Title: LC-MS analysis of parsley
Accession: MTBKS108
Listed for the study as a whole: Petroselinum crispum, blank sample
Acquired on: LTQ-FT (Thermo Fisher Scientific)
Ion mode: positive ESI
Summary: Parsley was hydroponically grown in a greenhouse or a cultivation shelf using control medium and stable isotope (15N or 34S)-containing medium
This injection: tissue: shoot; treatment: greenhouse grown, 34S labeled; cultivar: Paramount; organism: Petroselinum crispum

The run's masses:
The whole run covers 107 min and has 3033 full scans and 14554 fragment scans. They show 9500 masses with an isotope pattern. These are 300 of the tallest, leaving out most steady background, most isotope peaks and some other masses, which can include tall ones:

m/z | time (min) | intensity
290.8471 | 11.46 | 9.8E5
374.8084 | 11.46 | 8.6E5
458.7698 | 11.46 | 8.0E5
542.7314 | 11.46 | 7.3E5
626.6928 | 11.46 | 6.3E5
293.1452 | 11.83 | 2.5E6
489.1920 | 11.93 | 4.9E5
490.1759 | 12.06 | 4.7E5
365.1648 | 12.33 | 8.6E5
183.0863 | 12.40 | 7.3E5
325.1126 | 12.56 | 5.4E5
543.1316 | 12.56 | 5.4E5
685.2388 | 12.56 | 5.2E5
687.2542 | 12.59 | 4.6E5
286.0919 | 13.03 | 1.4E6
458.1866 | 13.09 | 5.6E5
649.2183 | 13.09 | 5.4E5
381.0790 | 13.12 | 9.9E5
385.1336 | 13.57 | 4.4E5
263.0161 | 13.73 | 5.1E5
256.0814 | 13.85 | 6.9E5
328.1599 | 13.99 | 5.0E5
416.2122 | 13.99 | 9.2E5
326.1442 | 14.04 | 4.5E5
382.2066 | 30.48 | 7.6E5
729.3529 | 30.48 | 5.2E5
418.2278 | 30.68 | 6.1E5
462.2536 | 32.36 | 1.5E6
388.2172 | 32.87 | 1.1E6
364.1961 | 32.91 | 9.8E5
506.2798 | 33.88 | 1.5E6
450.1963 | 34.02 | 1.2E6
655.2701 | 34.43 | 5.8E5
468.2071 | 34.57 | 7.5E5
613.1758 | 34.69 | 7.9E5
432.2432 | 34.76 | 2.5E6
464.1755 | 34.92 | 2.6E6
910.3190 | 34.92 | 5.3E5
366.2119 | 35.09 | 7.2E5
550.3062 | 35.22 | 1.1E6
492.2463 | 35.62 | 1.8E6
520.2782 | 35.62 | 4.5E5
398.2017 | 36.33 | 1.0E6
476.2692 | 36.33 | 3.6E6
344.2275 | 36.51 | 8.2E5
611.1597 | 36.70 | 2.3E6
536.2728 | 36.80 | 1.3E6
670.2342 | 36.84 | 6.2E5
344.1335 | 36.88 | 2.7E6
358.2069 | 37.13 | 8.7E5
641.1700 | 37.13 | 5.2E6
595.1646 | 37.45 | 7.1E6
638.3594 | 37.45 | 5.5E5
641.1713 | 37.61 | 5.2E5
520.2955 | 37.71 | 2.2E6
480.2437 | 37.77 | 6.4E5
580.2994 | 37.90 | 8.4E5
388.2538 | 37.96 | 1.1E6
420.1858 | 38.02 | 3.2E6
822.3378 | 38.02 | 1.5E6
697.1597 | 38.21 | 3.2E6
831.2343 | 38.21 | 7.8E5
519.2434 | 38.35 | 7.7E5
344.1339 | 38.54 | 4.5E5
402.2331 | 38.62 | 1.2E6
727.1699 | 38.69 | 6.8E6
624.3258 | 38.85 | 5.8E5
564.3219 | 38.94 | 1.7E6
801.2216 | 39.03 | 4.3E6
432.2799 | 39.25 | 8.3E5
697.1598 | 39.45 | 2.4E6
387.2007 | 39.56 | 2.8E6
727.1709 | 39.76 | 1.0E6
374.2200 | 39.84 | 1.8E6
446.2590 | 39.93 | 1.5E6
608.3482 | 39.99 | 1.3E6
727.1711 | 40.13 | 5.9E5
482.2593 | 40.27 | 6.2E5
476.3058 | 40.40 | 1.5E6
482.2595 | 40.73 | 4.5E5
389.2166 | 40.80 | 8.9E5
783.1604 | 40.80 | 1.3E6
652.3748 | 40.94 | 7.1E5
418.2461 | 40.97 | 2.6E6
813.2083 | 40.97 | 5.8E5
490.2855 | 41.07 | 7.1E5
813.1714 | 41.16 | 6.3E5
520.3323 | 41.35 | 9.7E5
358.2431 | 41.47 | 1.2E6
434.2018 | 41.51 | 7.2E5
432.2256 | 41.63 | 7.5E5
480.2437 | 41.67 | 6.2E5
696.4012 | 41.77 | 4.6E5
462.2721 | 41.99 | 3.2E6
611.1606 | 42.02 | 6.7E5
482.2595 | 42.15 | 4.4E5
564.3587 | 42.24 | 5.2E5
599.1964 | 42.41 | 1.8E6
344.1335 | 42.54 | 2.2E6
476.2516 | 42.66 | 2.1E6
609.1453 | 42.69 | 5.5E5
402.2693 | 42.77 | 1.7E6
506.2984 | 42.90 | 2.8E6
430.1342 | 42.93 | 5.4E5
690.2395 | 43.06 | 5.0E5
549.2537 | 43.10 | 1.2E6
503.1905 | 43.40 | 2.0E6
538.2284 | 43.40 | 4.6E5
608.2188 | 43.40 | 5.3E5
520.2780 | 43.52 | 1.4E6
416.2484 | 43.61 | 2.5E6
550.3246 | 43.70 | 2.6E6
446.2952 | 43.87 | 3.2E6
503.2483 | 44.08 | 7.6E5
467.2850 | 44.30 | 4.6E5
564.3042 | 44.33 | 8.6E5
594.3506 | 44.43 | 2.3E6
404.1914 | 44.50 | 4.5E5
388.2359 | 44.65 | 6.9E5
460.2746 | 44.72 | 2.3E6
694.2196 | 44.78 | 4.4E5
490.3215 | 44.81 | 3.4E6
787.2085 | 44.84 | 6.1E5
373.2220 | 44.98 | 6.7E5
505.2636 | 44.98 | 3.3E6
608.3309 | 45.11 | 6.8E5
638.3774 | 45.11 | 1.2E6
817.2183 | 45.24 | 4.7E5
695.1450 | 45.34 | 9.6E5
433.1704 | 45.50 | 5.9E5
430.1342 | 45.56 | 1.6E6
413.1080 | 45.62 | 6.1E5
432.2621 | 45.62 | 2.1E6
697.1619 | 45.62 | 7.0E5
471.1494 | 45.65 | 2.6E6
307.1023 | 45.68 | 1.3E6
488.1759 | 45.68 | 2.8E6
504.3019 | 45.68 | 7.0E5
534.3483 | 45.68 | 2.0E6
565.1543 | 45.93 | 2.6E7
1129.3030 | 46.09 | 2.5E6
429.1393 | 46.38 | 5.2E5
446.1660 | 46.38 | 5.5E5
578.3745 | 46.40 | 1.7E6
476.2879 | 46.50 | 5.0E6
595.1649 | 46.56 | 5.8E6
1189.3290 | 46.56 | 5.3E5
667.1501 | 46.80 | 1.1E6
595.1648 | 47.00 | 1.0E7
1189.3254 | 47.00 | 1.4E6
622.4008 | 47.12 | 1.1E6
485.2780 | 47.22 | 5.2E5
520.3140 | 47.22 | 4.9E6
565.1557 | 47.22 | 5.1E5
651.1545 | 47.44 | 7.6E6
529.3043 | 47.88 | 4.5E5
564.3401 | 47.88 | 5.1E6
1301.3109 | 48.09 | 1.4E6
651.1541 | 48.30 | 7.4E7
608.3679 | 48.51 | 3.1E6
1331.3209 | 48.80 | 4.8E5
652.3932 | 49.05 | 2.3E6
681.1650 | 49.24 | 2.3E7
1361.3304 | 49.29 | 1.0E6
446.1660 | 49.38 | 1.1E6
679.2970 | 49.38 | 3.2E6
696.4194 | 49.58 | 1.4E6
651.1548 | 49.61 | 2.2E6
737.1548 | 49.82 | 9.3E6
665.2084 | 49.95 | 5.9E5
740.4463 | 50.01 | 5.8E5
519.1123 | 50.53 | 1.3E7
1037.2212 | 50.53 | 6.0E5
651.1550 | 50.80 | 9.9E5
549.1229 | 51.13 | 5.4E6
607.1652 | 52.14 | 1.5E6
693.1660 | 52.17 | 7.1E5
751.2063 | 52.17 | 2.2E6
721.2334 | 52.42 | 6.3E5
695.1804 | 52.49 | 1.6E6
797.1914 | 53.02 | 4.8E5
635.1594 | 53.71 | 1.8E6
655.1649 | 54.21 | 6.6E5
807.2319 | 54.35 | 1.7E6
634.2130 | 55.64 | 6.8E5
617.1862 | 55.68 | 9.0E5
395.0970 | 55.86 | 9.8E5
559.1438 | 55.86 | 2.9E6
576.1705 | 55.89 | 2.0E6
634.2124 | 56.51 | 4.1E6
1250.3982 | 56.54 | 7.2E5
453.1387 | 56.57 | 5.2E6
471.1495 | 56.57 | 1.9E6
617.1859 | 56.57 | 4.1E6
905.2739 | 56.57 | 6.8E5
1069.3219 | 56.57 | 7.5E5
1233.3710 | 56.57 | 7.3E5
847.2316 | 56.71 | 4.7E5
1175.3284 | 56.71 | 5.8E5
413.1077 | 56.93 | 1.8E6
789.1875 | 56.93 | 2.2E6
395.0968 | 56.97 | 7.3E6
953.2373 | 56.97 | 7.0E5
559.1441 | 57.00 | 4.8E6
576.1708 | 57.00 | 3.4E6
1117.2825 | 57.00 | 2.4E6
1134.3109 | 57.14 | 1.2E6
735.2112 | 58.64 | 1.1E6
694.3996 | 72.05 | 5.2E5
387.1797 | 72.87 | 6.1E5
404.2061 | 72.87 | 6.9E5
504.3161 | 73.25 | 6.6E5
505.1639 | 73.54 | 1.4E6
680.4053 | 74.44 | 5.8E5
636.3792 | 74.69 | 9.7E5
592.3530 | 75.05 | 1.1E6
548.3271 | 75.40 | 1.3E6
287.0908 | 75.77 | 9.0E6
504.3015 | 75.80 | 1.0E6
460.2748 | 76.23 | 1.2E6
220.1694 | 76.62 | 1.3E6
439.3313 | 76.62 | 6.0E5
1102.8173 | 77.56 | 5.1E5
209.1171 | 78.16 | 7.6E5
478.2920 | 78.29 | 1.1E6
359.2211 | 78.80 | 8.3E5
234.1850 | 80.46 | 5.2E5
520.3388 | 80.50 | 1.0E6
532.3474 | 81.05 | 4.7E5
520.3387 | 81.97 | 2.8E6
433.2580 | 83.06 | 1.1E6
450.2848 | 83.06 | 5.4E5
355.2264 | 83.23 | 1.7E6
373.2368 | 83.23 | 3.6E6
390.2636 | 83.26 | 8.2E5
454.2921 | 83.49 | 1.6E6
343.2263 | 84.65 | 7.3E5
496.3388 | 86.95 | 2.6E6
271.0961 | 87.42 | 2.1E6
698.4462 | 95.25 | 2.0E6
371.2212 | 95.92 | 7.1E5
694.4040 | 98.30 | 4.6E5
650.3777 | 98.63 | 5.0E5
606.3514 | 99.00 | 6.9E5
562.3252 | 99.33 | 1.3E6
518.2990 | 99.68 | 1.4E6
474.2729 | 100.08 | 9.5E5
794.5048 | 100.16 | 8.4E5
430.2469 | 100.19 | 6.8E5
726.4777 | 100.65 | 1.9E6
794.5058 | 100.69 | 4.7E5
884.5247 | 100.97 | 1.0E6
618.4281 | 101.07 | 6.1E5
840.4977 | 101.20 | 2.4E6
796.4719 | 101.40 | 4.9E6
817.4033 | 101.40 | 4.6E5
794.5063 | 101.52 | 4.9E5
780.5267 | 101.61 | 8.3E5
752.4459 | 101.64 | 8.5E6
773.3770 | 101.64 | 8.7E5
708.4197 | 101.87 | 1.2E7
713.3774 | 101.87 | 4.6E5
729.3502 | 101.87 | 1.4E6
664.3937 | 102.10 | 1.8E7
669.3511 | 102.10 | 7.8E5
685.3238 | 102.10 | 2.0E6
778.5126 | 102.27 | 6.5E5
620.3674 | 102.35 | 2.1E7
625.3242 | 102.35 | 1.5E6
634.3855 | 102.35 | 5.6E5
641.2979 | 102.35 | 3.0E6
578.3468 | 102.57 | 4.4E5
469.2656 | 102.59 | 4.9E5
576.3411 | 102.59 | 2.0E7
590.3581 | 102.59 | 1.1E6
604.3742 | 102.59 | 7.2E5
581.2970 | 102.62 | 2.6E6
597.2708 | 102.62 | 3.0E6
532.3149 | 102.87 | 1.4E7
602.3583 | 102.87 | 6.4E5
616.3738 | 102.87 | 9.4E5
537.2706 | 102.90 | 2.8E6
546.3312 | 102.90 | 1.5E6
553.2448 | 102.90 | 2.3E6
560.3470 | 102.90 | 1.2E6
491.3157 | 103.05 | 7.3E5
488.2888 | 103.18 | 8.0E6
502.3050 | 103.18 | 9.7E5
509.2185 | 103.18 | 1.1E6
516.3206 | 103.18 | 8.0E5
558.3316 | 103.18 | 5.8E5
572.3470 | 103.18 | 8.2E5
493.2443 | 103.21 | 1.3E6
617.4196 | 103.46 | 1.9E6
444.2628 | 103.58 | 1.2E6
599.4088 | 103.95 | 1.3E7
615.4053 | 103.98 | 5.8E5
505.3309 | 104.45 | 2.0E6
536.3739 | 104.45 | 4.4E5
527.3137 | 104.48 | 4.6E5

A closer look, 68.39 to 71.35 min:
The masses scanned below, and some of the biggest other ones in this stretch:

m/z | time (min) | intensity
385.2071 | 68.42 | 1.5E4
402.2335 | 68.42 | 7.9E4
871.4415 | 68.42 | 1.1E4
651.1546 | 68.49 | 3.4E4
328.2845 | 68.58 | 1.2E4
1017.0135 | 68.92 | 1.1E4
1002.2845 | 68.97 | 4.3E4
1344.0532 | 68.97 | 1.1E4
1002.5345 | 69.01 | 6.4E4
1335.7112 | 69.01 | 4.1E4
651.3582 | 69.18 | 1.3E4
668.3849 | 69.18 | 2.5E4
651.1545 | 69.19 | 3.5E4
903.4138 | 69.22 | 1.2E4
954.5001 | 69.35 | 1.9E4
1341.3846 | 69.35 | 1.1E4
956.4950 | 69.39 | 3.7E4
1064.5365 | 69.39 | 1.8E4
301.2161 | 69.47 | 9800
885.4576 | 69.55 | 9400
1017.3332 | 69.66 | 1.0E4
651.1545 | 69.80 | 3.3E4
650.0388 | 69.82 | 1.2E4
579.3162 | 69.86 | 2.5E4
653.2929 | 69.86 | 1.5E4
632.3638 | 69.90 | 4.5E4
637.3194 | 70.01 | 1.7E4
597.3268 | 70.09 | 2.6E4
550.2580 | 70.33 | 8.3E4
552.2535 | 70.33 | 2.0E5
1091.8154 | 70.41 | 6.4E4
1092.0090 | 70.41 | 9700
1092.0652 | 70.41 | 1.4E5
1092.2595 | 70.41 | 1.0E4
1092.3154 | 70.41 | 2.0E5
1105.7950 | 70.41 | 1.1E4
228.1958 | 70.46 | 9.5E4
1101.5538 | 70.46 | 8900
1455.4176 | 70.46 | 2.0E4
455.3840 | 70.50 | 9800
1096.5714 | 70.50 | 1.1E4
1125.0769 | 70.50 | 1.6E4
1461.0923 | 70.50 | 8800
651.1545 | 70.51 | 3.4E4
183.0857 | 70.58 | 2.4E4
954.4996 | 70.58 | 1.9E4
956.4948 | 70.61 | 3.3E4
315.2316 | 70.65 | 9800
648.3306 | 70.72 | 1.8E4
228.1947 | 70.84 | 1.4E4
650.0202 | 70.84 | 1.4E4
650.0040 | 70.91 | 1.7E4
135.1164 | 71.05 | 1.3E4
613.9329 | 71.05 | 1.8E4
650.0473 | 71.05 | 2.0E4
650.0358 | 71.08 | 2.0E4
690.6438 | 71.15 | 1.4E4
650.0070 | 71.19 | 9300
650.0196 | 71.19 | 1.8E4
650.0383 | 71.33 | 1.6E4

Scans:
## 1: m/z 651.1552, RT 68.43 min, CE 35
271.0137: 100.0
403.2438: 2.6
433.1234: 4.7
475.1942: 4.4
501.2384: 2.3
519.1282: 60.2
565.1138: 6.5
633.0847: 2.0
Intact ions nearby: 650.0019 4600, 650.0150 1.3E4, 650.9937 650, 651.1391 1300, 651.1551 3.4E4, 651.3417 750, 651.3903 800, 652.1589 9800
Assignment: Ion formula C29H31O17+; adduct and structure open. A better scan would help confirm this.

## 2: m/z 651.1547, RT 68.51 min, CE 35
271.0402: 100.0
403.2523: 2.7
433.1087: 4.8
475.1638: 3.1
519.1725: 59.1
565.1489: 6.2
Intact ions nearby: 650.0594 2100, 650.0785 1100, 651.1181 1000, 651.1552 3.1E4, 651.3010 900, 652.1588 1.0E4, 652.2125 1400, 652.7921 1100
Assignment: Ion formula C29H31O17+; adduct and structure open. A better scan would help confirm this. Estimated probability 0.98.

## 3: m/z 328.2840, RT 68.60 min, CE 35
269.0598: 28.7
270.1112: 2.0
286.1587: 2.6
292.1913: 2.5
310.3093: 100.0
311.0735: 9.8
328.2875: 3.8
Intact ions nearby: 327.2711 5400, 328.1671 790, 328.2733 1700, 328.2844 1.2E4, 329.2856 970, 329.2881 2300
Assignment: Tentative composition C19H38NO3+. A better scan would help confirm this. Some main peaks are unassigned, so the spectrum may be mixed.

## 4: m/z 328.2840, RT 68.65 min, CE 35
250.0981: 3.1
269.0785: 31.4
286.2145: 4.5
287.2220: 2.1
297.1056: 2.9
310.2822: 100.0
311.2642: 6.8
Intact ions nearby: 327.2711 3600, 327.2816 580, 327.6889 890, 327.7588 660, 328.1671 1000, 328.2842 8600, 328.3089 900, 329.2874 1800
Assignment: Tentative composition C19H38NO3+. A better scan would help confirm this. Some main peaks are unassigned, so the spectrum may be mixed.

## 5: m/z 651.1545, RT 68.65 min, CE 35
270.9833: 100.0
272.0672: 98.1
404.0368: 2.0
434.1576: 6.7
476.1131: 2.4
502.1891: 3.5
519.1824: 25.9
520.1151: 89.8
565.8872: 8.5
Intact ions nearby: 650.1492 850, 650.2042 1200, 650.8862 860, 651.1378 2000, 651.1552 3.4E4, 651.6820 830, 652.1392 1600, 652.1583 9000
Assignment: Ion formula C29H31O17+; adduct and structure open. A better scan would help confirm this. Some main peaks are unassigned, so the spectrum may be mixed.

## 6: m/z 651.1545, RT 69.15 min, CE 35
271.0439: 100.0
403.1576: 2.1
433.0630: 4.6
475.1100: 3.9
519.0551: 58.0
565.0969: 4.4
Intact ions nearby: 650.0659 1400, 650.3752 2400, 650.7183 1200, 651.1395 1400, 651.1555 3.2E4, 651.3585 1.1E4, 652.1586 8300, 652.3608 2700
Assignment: Ion formula C29H31O17+; adduct and structure open. A better scan would help confirm this. Estimated probability 0.98.
Annotated peaks:
565.0969 C28H21O13+
519.0551 C26H15O12+
433.0630 C16H17O14+
271.0439 C11H11O8+

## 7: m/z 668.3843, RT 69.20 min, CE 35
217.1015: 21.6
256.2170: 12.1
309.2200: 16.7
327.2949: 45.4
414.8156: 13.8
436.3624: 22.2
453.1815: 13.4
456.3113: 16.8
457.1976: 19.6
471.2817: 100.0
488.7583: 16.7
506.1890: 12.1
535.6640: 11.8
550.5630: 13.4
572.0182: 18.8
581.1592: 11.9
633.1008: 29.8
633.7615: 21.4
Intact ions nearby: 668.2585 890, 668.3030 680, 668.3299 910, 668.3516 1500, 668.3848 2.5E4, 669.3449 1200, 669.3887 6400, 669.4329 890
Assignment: Ranked ion formulas (unconfirmed): C42H52F2N3S+ 0.13. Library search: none.

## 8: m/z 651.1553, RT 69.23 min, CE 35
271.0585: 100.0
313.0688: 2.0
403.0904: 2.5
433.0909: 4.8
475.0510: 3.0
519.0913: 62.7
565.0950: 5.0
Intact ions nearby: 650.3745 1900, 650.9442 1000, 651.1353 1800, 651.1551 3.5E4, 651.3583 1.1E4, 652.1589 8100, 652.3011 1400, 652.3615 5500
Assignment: Ion formula C29H31O17+; adduct and structure open. A better scan would help confirm this.

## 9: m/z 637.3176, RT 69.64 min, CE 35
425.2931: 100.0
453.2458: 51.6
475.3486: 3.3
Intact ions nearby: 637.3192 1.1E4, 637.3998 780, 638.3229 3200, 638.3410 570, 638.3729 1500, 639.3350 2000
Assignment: Ranked ion formulas (unconfirmed): C28H49N2O14+ 0.58. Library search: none.

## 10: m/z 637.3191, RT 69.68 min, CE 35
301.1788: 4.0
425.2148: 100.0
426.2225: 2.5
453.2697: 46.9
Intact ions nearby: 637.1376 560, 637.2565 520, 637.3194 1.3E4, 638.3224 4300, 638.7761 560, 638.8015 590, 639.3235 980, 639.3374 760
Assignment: Ranked ion formulas (unconfirmed): C31H50NaO12+ 0.41. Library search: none.

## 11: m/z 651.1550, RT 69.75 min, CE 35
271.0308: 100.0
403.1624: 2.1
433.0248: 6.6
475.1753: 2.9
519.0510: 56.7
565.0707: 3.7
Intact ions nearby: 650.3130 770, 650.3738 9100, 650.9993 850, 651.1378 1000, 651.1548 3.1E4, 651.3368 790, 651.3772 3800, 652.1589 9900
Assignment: Ion C29H31O17+, likely [M+H]+ of C29H30O17; structure open. A better scan would help confirm this. Estimated probability 0.77.
Annotated peaks:
433.0248 C15H13O15+
271.0308 C7H11O11+

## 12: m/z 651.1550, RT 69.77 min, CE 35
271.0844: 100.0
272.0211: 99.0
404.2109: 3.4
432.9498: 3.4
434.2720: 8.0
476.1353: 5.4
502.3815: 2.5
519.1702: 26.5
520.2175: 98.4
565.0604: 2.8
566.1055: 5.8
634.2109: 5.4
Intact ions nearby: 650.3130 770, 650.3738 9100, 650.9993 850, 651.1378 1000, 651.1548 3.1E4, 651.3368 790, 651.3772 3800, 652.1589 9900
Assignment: Ion formula C29H31O17+; adduct and structure open. A better scan would help confirm this. Some main peaks are unassigned, so the spectrum may be mixed.

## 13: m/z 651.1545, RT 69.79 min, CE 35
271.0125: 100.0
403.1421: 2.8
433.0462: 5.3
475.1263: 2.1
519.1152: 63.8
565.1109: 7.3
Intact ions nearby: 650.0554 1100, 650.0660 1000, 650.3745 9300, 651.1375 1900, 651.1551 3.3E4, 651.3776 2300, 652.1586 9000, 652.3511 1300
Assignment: Ion formula C29H31O17+; adduct and structure open. A better scan would help confirm this.

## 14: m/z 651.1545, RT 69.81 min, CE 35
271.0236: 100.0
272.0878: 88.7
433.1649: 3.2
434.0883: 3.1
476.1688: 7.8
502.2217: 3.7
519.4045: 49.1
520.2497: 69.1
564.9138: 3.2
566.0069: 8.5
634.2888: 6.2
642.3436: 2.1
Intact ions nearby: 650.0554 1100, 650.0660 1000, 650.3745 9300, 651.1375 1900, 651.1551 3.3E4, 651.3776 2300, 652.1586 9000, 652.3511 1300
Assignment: Ion formula C29H31O17+; adduct and structure open. A better scan would help confirm this.

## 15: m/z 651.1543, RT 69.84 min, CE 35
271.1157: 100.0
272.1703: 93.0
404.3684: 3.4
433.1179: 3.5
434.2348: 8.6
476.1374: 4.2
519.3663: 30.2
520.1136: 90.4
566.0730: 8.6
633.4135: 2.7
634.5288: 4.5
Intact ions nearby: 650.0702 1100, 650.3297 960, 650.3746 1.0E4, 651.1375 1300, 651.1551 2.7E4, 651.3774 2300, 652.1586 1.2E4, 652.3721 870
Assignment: Ion formula C29H31O17+; adduct and structure open. A better scan would help confirm this. Some main peaks are unassigned, so the spectrum may be mixed.

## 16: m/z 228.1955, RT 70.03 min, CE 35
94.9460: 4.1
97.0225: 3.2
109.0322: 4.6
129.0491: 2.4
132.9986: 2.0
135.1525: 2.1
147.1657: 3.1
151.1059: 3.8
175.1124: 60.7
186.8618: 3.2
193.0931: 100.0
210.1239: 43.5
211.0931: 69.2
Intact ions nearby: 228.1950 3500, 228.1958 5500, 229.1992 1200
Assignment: Tentative composition C13H26NO2+. Some main peaks are unassigned, so the spectrum may be mixed.

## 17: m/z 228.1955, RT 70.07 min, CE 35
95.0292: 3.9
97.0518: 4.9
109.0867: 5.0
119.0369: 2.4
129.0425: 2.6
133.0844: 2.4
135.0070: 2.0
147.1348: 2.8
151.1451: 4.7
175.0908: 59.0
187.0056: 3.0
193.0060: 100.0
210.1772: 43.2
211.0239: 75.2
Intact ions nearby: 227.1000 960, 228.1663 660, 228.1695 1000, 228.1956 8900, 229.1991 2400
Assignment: Tentative composition C13H26NO2+. A better scan would help confirm this. Some main peaks are unassigned, so the spectrum may be mixed.

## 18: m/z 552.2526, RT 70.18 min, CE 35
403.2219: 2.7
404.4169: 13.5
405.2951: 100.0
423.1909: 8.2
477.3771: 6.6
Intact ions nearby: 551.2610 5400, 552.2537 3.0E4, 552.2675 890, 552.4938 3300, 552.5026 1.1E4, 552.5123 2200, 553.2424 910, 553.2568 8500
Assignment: No formula scored well. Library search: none.

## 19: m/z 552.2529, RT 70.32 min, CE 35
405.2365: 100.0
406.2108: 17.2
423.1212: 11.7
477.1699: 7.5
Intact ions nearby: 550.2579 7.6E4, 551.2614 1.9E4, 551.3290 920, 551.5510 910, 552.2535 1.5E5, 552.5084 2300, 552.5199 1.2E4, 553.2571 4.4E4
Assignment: Ranked ion formulas (unconfirmed): C30H38N3O5S+ 0.11. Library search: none.

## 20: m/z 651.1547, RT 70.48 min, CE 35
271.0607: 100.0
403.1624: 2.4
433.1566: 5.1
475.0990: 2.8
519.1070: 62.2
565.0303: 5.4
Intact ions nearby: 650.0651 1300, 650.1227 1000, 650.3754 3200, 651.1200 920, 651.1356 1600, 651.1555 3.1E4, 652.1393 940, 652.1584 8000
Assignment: Tentative composition C29H31O17+. Estimated probability 0.63.
Annotated peaks:
271.0607 C15H11O5+
Structure candidates for C29H30O17 [M+H]+, most likely first:
Malonylapiin, O=C(O)CC(=O)OCC1OC(Oc2cc(O)c3c(=O)cc(-c4ccc(O)cc4)oc3c2)C(OC2OCC(O)(CO)C2O)C(O)C1O (22%)
none of these (78%)

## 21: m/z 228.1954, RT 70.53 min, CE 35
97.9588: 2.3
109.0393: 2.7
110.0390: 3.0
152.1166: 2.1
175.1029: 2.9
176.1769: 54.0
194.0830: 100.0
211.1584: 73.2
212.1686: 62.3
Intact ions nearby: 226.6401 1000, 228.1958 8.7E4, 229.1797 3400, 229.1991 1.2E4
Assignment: Tentative composition C13H26NO2+. Some main peaks are unassigned, so the spectrum may be mixed.

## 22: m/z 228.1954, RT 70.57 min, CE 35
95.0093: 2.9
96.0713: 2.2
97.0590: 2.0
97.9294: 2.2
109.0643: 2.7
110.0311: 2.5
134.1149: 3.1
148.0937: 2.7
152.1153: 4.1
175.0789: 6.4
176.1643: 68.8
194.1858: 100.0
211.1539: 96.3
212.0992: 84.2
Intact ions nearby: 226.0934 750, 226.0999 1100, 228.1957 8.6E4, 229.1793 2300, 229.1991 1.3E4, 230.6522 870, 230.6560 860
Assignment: Tentative composition C13H26NO2+. Some main peaks are unassigned, so the spectrum may be mixed.

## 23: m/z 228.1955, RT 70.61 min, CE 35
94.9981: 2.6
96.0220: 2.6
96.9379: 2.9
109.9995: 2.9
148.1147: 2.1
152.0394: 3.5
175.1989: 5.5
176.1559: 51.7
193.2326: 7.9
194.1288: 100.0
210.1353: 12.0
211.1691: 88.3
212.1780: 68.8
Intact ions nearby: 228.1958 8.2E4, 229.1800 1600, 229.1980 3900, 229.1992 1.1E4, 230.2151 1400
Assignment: Tentative composition C13H26NO2+. Estimated probability 0.72.
Annotated peaks:
211.1691 C13H23O2+ (NH3 lost)
176.1559 C13H20+•

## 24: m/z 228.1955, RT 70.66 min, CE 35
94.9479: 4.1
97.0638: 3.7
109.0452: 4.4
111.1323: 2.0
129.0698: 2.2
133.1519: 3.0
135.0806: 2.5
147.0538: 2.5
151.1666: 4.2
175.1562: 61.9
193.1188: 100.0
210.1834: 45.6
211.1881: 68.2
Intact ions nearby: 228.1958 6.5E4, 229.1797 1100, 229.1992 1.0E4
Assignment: Ion formula C13H26NO2+; adduct and structure open. A better scan would help confirm this. Some main peaks are unassigned, so the spectrum may be mixed.

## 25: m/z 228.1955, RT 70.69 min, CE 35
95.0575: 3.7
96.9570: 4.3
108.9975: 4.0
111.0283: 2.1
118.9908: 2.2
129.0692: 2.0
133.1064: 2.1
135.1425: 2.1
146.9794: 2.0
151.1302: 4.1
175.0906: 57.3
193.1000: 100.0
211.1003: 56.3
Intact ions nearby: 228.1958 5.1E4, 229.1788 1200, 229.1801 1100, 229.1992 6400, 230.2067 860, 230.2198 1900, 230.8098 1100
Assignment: Tentative composition C13H26NO2+. A better scan would help confirm this. Some main peaks are unassigned, so the spectrum may be mixed.

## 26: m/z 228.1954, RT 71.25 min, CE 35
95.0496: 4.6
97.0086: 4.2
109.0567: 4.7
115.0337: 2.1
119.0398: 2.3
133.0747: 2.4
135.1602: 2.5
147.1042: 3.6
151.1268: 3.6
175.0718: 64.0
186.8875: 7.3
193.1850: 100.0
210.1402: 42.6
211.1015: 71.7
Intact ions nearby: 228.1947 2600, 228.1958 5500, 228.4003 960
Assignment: Tentative composition C13H26NO2+. Some main peaks are unassigned, so the spectrum may be mixed.

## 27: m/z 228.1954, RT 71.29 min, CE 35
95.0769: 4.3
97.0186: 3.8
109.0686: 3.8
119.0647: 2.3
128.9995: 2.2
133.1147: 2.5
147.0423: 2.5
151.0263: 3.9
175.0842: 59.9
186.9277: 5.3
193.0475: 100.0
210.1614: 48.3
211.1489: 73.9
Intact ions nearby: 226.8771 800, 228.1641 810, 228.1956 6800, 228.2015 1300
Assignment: Tentative composition C13H26NO2+. Some main peaks are unassigned, so the spectrum may be mixed.

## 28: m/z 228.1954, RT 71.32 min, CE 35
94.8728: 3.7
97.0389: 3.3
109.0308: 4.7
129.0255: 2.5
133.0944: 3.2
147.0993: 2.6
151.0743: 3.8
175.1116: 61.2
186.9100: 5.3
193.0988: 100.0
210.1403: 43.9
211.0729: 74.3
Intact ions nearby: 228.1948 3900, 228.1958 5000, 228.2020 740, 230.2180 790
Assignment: Tentative composition C13H26NO2+. A better scan would help confirm this. Some main peaks are unassigned, so the spectrum may be mixed.

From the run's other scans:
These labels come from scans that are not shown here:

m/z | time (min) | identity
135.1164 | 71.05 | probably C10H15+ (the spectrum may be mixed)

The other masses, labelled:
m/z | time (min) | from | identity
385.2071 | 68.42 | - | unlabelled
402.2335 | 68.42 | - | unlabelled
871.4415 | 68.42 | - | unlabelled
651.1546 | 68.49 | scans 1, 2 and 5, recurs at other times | probably C29H31O17+ (perhaps background, or a peak's tail)
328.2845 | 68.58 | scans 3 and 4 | tentatively C19H38NO3+ (the spectrum may be mixed)
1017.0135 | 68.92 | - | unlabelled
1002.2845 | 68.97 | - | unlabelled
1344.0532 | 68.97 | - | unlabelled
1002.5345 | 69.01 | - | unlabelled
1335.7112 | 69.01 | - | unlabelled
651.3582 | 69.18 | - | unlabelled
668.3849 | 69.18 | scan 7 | unlabelled
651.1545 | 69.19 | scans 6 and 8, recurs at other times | probably C29H31O17+ (perhaps background, or a peak's tail)
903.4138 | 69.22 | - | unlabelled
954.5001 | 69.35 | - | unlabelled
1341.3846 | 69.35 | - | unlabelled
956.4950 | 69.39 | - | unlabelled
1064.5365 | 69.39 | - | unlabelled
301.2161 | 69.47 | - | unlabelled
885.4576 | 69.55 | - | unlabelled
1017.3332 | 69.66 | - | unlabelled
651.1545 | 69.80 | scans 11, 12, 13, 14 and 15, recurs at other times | probably C29H30O17 [M+H]+ (perhaps background, or a peak's tail)
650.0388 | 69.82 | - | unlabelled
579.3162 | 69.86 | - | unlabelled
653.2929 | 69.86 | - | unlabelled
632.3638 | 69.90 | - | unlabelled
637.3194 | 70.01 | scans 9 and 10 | unlabelled
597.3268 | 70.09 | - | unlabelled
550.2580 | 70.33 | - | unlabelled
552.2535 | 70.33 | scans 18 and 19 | unlabelled
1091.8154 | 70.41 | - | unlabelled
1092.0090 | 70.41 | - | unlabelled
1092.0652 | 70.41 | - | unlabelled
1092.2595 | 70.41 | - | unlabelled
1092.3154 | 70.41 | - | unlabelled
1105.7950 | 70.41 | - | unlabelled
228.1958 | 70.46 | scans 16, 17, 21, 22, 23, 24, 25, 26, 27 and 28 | tentatively C13H26NO2+ (the spectrum may be mixed)
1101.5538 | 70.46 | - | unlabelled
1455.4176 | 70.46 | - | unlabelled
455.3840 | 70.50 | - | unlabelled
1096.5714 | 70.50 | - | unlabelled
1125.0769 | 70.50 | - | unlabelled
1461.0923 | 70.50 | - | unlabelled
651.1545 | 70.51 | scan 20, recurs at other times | tentatively C29H31O17+ (perhaps background, or a peak's tail)
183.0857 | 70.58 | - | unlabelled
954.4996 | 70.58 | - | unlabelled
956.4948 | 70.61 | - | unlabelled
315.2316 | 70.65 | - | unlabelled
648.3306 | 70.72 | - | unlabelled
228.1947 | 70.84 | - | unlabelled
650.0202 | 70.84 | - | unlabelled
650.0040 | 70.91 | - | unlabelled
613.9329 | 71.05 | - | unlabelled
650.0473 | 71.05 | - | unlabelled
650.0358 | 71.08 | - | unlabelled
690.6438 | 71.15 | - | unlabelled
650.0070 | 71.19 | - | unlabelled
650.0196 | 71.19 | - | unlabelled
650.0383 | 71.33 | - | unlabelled